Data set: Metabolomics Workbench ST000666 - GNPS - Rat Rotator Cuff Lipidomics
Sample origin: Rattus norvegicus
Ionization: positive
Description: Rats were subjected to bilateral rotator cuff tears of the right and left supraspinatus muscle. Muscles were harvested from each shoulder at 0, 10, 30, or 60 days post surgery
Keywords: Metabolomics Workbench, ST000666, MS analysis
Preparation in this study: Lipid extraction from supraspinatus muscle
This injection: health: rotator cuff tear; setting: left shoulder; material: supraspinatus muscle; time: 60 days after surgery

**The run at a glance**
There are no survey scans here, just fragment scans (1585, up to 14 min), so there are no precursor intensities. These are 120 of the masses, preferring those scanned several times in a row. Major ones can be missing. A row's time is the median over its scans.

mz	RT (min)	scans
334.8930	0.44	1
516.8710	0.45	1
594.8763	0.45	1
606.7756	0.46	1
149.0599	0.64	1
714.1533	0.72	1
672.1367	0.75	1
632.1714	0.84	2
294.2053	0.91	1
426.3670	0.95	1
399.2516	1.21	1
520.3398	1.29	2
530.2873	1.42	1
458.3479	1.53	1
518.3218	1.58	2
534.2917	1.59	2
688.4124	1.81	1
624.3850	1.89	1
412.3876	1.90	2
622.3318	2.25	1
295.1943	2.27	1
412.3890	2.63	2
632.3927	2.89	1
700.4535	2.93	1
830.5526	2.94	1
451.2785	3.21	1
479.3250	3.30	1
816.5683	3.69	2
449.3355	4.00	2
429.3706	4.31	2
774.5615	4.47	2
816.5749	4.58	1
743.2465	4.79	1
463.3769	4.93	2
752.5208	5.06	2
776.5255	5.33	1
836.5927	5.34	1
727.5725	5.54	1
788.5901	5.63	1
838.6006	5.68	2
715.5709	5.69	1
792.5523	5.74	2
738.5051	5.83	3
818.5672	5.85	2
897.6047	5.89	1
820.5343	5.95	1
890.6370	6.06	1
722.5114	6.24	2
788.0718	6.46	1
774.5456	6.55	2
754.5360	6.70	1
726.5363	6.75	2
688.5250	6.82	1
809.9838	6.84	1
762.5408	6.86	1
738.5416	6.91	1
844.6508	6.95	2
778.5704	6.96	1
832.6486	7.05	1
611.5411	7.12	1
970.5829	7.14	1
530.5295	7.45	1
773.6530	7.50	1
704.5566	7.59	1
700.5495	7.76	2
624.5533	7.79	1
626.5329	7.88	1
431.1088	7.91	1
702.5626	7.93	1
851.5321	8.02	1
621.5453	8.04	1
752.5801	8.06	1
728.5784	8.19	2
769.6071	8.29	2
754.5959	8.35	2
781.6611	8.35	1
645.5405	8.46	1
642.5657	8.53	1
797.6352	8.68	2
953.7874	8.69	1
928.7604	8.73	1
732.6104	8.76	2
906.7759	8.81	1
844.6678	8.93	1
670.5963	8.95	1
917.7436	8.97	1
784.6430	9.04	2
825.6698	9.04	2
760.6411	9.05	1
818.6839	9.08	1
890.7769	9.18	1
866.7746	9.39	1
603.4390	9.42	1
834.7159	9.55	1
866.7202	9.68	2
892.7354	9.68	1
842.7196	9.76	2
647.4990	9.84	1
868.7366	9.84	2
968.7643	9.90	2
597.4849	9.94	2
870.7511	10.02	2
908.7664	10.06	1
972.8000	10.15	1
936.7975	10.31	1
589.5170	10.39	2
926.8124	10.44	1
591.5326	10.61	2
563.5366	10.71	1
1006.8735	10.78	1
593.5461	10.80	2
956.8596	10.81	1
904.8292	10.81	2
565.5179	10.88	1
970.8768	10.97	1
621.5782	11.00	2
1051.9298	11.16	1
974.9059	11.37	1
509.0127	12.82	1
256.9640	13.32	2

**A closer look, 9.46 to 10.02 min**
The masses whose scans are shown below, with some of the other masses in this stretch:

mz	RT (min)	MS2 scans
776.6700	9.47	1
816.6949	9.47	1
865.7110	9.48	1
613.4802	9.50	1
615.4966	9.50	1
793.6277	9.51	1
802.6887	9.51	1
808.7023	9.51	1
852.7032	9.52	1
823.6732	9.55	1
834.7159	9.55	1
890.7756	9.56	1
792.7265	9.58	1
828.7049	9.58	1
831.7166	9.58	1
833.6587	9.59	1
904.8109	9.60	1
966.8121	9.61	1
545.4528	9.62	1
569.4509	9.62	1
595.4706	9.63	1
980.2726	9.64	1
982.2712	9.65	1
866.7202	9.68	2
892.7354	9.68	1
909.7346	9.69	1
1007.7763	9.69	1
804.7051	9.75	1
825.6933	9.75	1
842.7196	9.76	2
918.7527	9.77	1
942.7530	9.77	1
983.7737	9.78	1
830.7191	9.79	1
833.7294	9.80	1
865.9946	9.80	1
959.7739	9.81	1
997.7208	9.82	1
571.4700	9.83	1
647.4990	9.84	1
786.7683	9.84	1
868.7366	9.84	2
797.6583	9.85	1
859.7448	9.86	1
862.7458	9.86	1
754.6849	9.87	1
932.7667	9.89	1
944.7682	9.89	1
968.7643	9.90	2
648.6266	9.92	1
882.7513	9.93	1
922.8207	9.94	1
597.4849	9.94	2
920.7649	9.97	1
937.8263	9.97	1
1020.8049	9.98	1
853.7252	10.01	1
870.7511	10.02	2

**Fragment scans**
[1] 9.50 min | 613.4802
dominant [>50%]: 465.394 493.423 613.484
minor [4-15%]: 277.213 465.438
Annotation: Candidate ion formulas, none certain: C34H65N2O7+, score 0.09.

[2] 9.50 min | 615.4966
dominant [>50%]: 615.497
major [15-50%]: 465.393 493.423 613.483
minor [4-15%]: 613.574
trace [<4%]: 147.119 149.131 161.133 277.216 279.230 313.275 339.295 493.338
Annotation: Ion formula probably C39H67O5+. Confidence 0.73.
Peak formulas, by exact mass: 615.497 C39H67O5+ precursor; 493.423 C31H57O4+; 465.393 C29H53O4+; 279.230 C18H31O2+; 277.216 C18H29O2+; 161.133 C12H17+

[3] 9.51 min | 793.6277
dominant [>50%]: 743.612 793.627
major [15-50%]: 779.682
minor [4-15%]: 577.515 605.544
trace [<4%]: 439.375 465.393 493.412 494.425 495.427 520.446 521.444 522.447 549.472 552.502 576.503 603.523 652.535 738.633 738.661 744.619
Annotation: Ion formula probably C49H86NaO6+.
Peak formulas, by exact mass: 793.627 C49H86NaO6+ precursor; 743.612 C45H84NaO6+ (C4H2 lost); 605.544 C37H74NaO4+; 577.515 C35H70NaO4+

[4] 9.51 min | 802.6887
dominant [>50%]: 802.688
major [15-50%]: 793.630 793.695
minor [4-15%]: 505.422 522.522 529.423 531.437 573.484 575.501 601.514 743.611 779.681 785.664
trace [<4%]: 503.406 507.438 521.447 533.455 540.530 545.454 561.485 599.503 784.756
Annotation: Ion formula probably C50H92NO6+.

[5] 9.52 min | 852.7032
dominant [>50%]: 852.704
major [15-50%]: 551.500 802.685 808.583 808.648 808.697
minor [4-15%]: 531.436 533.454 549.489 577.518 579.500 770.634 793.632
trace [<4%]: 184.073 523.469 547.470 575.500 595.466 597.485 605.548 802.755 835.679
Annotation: Ion formula probably C54H94NO6+. Confidence 0.76. Class: Glycerolipids.
Peak formulas, by exact mass: 852.704 C54H94NO6+ precursor; 835.679 C54H91O6+ (NH3 lost); 808.697 C53H92O5+•; 808.648 C51H86NO6+ (C3H8 lost); 793.632 C51H85O6+ (C3H9N lost); 770.634 C48H84NO6+ (C6H10 lost); 605.548 C39H73O4+; 597.485 C39H65O4+; 579.500 C36H67O5+; 577.518 C37H69O4+; 575.500 C37H67O4+; 551.500 C35H67O4+; 549.489 C35H65O4+; 547.470 C35H63O4+; 533.454 C34H61O4+; 523.469 C33H63O4+

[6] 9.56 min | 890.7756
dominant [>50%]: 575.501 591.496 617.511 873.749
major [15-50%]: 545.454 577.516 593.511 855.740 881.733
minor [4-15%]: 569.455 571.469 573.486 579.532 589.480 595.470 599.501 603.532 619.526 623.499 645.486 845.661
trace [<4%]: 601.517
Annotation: Ion formula probably C55H104NO7+.
Peak formulas, by exact mass: 873.749 C55H101O7+ (NH3 lost); 855.740 C55H99O6+ (H2O + NH3 lost); 619.526 C39H71O5+; 617.511 C39H69O5+; 603.532 C39H71O4+; 593.511 C37H69O5+; 591.496 C37H67O5+; 589.480 C37H65O5+; 579.532 C37H71O4+; 577.516 C37H69O4+; 575.501 C37H67O4+; 573.486 C37H65O4+; 545.454 C35H61O4+

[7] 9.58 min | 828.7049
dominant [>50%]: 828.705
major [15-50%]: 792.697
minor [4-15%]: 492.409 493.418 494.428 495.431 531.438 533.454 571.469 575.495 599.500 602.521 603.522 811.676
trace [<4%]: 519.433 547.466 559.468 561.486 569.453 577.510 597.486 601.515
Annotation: Ion formula probably C52H94NO6+. Confidence 0.86. Class: Glycerolipids.
Peak formulas, by exact mass: 828.705 C52H94NO6+ precursor; 811.676 C52H91O6+ (NH3 lost); 603.522 C38H69NO4+•; 599.500 C39H67O4+; 597.486 C39H65O4+; 577.510 C36H67NO4+•; 575.495 C36H65NO4+•; 571.469 C37H63O4+; 569.453 C37H61O4+; 561.486 C36H65O4+; 559.468 C36H63O4+; 533.454 C34H61O4+; 531.438 C34H59O4+

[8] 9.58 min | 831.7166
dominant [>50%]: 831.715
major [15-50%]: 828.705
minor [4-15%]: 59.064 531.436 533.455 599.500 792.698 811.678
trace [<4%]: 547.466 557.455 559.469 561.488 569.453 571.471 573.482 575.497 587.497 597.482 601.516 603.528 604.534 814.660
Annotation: Ion formula C51H95N2O6+; adduct and structure open. This ion alone may not settle the call.

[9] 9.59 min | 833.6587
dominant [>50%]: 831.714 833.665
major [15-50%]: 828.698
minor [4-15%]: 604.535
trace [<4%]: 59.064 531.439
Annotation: Ion formula C52H90NaO6+; adduct and structure open. This ion alone may not settle the call. Some main peaks are unassigned, so the spectrum may be mixed.

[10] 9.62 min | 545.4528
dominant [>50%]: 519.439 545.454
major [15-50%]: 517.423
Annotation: Candidate ion formulas, none certain: C35H61O4+, score 0.55; C33H62NaO4+, score 0.09. If right, neutral C35H60O4, [M+H]+. Under C35H61O4+: fragments: 519.439 C33H59O4+, 517.423 C33H57O4+. Neutral losses: C2H4 to 517.423.

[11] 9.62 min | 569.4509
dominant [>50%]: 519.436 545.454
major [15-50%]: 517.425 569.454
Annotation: Candidate ion formulas, none certain: C32H61N2O6+, score 0.40.

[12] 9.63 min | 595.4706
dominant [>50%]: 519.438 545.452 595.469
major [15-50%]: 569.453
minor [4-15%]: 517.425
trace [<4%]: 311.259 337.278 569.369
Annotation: Ion formula probably C39H63O4+. Confidence 0.70.
Peak formulas, by exact mass: 595.469 C39H63O4+ precursor; 569.453 C37H61O4+ (C2H2 lost); 519.438 C33H59O4+ (C6H4 lost); 517.425 C33H57O4+ (C6H6 lost)

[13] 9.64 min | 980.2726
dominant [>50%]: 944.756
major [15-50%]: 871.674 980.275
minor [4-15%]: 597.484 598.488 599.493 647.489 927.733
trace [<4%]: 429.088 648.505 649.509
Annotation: Reads as siloxane background ion. This scan alone may not settle the call. Confidence 0.93.

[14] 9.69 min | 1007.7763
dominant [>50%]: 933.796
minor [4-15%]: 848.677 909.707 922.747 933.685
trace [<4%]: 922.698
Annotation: Ion formula probably C65H103N2O6+. This ion alone may not settle the call. Confidence 0.52.
Peak formulas, by exact mass: 933.796 C64H103NO3+•; 933.685 C61H91NO6+•; 848.677 C54H90NO6+

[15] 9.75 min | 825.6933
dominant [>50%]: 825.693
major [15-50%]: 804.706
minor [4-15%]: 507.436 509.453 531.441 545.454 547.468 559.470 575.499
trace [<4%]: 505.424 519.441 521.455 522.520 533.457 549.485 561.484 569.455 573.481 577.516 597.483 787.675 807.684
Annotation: Ion formula probably C53H93O6+. This ion alone may not settle the call.

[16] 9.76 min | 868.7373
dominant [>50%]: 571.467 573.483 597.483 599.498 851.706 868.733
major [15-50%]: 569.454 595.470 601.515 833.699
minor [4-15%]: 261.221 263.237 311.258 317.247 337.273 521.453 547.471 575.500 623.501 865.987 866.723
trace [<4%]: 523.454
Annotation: Ion formula C55H98NO6+; adduct and structure open.

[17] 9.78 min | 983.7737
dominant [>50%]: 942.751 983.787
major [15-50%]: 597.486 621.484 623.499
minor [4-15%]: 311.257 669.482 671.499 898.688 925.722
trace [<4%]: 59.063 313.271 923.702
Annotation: Ion formula probably C63H103N2O6+. This ion alone may not settle the call. Confidence 0.89.
Peak formulas, by exact mass: 983.787 C63H103N2O6+ precursor; 942.751 C61H100NO6+ (C2H3N lost); 925.722 C61H97O6+ (C2H6N2 lost); 898.688 C58H92NO6+ (C5H11N lost); 669.482 C40H65N2O6+; 623.499 C36H67N2O6+; 311.257 C19H35O3+

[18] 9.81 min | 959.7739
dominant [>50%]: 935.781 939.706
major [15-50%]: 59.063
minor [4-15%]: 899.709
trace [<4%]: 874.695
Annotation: Ion formula probably C61H103N2O6+. This ion alone may not settle the call.

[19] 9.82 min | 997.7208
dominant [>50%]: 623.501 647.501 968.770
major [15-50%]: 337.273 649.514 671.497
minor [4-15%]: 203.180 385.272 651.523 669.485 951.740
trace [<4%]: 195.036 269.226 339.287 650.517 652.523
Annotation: Ion formula C65H98NaO6+; adduct and structure open. Confidence 0.95. Class: Glycerolipids. This ion alone may not settle the call.
Peak formulas, by exact mass: 671.497 C43H68NaO4+; 649.514 C41H70NaO4+; 203.180 C15H23+

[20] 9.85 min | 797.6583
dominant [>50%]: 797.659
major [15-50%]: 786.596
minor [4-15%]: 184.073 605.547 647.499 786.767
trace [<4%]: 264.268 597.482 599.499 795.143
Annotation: Ion formula C51H89O6+; adduct and structure open. This scan alone may not settle the call.

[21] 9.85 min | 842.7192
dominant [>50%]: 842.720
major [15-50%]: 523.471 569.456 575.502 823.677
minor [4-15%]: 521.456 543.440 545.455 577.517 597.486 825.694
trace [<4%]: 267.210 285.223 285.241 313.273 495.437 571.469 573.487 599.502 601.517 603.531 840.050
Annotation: [M+NH4]+ of TG 50:5, C53H92O6 (rule-based lipid annotation). Only the total of carbons and double bonds is known.
Peak formulas, by exact mass: 842.720 C53H96NO6+ precursor; 825.694 C53H93O6+ (NH3 lost); 603.531 C39H71O4+; 601.517 C39H69O4+; 599.502 C39H67O4+; 597.486 C39H65O4+; 577.517 C37H69O4+; 575.502 C37H67O4+; 573.487 C37H65O4+; 571.469 C37H63O4+; 569.456 C37H61O4+; 545.455 C35H61O4+; 543.440 C35H59O4+; 523.471 C33H63O4+; 521.456 C33H61O4+; 313.273 C19H37O3+; 285.223 C20H29O+

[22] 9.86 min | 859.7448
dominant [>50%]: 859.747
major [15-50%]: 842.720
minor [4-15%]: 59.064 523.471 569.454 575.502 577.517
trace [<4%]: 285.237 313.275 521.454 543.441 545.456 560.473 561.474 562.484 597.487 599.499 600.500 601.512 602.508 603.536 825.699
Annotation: Ion formula probably C53H99N2O6+. This ion alone may not settle the call. Confidence 0.83.
Peak formulas, by exact mass: 859.747 C53H99N2O6+ precursor; 842.720 C53H96NO6+ (NH3 lost); 603.536 C39H71O4+; 601.512 C34H69N2O6+; 600.500 C38H66NO4+; 599.499 C34H67N2O6+; 597.487 C34H65N2O6+; 569.454 C32H61N2O6+; 562.484 C35H64NO4+; 523.471 C33H63O4+; 313.275 C19H37O3+

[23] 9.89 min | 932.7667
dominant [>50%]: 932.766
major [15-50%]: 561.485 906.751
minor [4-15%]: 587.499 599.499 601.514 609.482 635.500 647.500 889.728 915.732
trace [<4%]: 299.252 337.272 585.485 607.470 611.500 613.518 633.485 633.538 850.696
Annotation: Ion formula probably C60H102NO6+. Confidence 0.89. Class: Glycerolipids.
Peak formulas, by exact mass: 932.766 C60H102NO6+ precursor; 906.751 C58H100NO6+ (C2H2 lost); 889.728 C58H97O6+ (C2H5N lost); 850.696 C54H92NO6+ (C6H10 lost); 647.500 C43H67O4+; 635.500 C42H67O4+; 611.500 C40H67O4+; 599.499 C39H67O4+; 587.499 C38H67O4+; 585.485 C38H65O4+; 561.485 C36H65O4+

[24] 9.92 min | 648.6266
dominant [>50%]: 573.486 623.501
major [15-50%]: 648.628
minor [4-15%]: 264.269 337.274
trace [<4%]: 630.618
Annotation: Ion formula probably C42H82NO3+. This scan alone may not settle the call. Some main peaks are unassigned, so the spectrum may be mixed.

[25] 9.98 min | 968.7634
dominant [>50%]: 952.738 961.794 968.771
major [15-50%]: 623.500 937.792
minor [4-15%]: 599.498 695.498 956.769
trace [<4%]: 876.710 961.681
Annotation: Ion formula probably C63H102NO6+.

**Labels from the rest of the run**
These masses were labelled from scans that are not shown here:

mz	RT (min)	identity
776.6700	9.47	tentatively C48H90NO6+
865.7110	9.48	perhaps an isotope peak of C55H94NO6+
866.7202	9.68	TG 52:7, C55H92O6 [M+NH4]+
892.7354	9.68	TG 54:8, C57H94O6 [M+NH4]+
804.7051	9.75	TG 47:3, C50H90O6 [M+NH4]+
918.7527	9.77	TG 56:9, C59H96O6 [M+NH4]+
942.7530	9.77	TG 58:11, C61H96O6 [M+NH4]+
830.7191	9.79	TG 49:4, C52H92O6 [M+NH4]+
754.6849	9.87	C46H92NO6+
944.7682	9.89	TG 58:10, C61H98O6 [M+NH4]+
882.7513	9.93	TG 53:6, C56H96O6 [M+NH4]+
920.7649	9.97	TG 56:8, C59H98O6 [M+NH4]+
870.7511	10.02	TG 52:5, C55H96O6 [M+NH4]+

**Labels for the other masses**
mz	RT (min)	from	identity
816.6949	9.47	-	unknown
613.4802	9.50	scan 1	unknown
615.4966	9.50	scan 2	tentatively C39H67O5+
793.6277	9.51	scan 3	tentatively C49H86NaO6+
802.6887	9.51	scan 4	tentatively C50H92NO6+
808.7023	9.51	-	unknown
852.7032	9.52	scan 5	tentatively C54H94NO6+
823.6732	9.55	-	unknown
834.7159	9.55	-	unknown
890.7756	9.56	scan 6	tentatively C55H104NO7+
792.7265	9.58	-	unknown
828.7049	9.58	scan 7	tentatively C52H94NO6+
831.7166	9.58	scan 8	probably C51H95N2O6+
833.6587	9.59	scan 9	probably C52H90NaO6+ (the spectrum may be mixed)
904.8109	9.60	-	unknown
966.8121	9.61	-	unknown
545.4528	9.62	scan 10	unknown
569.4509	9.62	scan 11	unknown
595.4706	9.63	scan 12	tentatively C39H63O4+
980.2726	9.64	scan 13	probably a siloxane background ion
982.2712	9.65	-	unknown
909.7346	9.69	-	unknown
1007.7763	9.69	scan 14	tentatively C65H103N2O6+
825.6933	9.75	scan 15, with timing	probably [M+H]+ of the molecule that gives 842.7196 (TG 50:5)
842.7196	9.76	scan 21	TG 50:5, C53H92O6 [M+NH4]+
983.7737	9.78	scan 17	tentatively C63H103N2O6+
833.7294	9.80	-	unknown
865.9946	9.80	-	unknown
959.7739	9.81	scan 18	tentatively C61H103N2O6+
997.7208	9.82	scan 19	probably C65H98NaO6+
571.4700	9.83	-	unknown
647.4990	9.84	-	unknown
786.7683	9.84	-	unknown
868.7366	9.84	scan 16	probably C55H98NO6+
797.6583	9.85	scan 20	probably C51H89O6+
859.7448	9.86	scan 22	tentatively C53H99N2O6+
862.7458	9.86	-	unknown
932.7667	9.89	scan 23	tentatively C60H102NO6+
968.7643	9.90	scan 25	tentatively C63H102NO6+
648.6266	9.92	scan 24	tentatively C42H82NO3+ (the spectrum may be mixed)
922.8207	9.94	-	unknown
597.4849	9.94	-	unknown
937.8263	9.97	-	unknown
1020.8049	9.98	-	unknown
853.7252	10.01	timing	probably [M+H]+ of the molecule that gives 870.7511 (TG 52:5)

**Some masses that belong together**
- At 9.76 min, 2 masses probably come from one molecule, TG 50:5 (C53H92O6): 842.7196 [M+NH4]+ and 825.6933 [M+H]+.
- At 10.02 min, 2 masses probably come from one molecule, TG 52:5 (C55H96O6): 870.7511 [M+NH4]+ and 853.7252 [M+H]+.